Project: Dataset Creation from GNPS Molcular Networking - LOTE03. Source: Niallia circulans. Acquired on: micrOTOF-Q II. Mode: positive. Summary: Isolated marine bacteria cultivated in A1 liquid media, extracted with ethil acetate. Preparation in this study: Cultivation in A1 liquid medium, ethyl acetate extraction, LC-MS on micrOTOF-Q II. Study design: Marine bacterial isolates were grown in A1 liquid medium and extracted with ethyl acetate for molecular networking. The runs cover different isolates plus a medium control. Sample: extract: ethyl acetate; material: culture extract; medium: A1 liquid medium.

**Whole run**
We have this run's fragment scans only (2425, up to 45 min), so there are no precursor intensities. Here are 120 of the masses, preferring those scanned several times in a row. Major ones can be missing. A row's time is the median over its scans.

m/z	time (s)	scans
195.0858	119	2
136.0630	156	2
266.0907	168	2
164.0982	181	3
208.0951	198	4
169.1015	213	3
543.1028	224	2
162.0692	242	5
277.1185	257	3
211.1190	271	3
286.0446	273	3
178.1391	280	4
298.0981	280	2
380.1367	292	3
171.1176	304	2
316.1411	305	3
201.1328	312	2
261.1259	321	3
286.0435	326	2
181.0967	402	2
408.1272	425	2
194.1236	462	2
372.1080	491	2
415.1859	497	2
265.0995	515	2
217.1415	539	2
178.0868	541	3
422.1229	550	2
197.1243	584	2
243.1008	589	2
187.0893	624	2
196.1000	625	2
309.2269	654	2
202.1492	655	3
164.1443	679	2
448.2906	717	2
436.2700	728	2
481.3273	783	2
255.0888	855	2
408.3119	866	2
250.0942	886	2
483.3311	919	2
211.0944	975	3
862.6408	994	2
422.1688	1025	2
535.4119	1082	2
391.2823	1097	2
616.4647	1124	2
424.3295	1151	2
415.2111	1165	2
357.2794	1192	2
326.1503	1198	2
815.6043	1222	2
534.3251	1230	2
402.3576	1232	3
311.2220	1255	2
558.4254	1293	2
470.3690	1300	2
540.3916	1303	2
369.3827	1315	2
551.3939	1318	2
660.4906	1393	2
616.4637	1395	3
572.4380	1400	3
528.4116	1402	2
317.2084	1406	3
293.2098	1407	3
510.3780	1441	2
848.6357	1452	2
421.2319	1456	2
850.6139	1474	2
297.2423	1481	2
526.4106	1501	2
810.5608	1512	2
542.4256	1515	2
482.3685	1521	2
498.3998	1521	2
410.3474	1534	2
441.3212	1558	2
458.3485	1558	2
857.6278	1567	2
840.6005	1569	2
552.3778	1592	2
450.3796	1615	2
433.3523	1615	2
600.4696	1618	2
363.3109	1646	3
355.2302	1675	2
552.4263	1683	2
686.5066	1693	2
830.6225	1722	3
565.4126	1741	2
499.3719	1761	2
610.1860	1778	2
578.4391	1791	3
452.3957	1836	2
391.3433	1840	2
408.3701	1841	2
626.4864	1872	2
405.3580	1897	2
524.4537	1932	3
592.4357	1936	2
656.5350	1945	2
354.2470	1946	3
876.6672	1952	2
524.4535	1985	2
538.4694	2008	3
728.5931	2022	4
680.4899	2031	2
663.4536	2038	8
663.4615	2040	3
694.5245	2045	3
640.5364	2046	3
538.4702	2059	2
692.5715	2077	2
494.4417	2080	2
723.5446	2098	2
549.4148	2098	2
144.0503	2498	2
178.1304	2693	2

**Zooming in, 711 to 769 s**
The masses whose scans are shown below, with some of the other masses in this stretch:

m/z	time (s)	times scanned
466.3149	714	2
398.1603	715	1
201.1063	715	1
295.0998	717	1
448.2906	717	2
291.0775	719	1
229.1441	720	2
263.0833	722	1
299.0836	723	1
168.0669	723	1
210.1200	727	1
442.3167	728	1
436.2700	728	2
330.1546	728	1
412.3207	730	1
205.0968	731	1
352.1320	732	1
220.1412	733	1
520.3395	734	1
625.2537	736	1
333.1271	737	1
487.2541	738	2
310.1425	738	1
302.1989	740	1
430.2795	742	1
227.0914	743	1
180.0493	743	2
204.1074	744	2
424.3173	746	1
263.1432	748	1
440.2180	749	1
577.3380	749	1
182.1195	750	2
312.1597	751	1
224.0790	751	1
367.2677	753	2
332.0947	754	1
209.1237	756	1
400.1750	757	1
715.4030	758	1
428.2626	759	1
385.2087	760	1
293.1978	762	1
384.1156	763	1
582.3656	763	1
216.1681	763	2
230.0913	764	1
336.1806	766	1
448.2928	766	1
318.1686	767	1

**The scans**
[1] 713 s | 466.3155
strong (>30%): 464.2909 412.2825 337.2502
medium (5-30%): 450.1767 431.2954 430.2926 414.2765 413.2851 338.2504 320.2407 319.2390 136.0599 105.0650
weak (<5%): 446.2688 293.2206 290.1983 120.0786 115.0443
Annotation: Best ion formula, uncertain: C26H44NO6+. This scan alone may not settle the call.

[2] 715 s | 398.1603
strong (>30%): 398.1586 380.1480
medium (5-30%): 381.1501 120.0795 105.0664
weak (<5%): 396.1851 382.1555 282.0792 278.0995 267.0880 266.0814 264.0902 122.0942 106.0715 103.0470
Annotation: Best ion formula, uncertain: C22H24NO6+. (p = 0.58).
Assigned peaks:
m/z 266.0814 C16H12NO3+
m/z 380.1480 C22H22NO5+ loss of H2O
m/z 398.1586 C22H24NO6+ (precursor)

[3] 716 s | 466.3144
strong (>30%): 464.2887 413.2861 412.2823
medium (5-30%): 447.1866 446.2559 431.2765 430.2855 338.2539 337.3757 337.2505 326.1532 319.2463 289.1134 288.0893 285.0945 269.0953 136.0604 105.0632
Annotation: Best ion formula, uncertain: C26H44NO6+. This scan alone may not settle the call.

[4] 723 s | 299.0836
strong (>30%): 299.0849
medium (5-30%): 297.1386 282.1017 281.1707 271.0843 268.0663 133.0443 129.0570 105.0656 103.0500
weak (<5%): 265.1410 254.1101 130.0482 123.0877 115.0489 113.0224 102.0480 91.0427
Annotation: By mass alone: 105.0656 C3H9N2O2+, 103.0500 C3H7N2O2+. No formula scored well. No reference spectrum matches.

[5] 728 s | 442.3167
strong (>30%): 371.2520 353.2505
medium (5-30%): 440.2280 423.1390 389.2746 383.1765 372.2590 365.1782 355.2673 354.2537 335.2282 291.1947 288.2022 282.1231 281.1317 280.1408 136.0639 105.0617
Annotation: Likely formula C24H40O6 ([M+NH4]+, ion C24H44NO6+).

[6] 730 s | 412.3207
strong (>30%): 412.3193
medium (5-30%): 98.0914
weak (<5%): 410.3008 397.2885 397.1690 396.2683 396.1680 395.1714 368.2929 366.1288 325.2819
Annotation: Best ion formula, uncertain: C27H42NO2+. Another ion of the same compound would help confirm this.

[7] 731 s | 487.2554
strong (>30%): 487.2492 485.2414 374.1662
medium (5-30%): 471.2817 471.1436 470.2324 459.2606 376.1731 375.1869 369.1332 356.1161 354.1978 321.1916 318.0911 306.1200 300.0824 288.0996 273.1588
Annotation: Neutral losses: CO to 459.2606. Tentative formulas, best first: C22H39N4O6S+ 0.11. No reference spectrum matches.

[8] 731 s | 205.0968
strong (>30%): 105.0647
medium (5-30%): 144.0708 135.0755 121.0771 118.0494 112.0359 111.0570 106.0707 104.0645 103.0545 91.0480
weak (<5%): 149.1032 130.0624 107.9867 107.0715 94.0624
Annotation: By mass alone: 103.0545 C8H7+. Tentative formulas, best first: C11H13N2O2+ 0.34. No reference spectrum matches.

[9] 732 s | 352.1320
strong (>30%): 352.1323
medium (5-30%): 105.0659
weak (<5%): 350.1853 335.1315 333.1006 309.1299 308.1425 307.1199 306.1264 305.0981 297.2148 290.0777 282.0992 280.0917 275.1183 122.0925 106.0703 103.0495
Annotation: Neutral losses: CO2 to 308.1425, CH2O2 to 306.1264. By mass alone: 103.0495 C3H7N2O2+. Tentative formulas, best first: C16H22N3O4S+ 0.45. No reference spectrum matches.

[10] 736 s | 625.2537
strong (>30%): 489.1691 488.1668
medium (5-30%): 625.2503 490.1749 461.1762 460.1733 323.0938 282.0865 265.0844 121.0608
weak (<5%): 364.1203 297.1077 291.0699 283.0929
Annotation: Likely formula C36H36N2O8 ([M+H]+, ion C36H37N2O8+).

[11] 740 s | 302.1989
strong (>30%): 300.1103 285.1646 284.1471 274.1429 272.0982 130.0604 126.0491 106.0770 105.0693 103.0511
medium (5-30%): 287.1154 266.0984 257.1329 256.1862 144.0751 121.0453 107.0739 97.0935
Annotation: No formula scored well. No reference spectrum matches.

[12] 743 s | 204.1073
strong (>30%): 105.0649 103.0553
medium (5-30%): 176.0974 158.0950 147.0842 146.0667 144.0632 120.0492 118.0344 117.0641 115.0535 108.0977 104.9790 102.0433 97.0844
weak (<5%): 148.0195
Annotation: By mass alone: 105.0649 C3H9N2O2+. No formula scored well. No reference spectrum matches.

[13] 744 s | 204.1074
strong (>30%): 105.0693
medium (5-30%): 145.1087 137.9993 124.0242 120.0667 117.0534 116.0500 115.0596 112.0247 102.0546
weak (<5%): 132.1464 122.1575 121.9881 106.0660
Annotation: No formula scored well. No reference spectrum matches.

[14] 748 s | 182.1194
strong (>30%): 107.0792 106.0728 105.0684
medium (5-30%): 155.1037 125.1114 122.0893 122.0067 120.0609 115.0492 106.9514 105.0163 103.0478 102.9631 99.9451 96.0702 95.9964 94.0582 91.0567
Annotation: Neutral losses: C3H9NO2 to 91.0567. No formula scored well. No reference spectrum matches.

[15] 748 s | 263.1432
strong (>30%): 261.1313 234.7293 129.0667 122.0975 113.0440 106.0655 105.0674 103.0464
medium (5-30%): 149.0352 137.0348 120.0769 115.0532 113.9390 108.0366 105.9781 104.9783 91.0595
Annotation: No formula scored well. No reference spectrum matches.

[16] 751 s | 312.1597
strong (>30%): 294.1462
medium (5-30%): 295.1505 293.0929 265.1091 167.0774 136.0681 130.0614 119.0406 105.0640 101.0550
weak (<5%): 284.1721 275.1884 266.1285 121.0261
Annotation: No formula scored well. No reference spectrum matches.

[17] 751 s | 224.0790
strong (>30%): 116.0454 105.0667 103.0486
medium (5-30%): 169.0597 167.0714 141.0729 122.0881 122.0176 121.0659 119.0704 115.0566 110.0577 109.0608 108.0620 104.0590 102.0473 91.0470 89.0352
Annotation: By mass alone: 121.0659 C8H9O+, 119.0704 C5H11O3+. No formula scored well. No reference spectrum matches.

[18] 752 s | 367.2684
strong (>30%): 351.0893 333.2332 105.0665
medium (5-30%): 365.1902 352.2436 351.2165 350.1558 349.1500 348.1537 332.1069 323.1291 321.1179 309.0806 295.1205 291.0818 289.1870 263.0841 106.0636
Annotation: No formula scored well. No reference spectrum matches.

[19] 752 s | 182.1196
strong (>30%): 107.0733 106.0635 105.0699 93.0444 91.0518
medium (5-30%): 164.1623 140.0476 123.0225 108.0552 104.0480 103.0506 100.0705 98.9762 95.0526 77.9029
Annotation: No formula scored well. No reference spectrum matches.

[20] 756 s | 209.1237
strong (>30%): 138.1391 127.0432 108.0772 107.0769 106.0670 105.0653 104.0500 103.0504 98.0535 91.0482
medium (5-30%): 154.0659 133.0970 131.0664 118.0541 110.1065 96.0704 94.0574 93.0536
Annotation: The ion at 105.0653 would be the monomer if this is a proton-bound dimer. By mass alone: 105.0653 C3H9N2O2+. No formula scored well. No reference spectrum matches.

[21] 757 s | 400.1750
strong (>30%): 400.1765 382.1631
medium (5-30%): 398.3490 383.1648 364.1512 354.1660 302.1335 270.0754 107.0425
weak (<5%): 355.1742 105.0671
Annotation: Neutral losses: H2O to 382.1631. Tentative formulas, best first: C17H26N3O8+ 0.12. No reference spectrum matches.

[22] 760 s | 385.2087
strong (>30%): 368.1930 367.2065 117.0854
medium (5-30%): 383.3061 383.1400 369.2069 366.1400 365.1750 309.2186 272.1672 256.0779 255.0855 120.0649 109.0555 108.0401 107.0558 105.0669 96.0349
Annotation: By mass alone: 120.0649 C4H10NO3+. No formula scored well. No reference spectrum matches.

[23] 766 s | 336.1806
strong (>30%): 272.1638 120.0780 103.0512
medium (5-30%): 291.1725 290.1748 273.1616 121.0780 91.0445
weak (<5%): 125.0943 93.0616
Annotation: Neutral losses: CH2O2 to 290.1748, CH2O2 + H2O to 272.1638. No formula scored well. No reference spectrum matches.

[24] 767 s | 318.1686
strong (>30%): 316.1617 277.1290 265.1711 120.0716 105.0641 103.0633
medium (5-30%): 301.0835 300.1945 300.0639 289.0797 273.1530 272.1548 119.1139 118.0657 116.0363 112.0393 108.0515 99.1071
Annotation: By mass alone: 118.0657 C8H8N+, 112.0393 C5H6NO2+. No formula scored well. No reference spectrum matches.

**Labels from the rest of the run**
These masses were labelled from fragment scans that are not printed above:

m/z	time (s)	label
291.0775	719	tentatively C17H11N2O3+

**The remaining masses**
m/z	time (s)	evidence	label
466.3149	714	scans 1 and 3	tentatively C26H44NO6+
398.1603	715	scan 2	tentatively C22H24NO6+
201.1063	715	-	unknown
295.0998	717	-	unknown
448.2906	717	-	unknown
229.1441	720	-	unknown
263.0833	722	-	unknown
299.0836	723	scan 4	unknown
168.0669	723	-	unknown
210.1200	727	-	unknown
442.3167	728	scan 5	probably C24H40O6 [M+NH4]+
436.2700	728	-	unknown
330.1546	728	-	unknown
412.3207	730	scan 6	tentatively C27H42NO2+
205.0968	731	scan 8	unknown
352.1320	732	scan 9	unknown
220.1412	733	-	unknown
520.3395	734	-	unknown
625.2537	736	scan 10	probably C36H36N2O8 [M+H]+
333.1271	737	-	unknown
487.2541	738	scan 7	unknown
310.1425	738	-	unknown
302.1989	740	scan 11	unknown
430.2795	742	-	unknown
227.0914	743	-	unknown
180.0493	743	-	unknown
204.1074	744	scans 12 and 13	unknown
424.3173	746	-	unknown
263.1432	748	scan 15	unknown
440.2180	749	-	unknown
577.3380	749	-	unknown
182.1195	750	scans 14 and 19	unknown
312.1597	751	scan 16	unknown
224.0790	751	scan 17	unknown
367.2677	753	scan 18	unknown
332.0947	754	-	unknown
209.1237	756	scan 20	unknown
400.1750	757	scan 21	unknown
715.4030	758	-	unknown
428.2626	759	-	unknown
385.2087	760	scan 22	unknown
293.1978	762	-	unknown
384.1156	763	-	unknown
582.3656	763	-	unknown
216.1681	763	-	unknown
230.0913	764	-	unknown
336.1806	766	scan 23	unknown
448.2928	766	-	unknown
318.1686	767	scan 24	unknown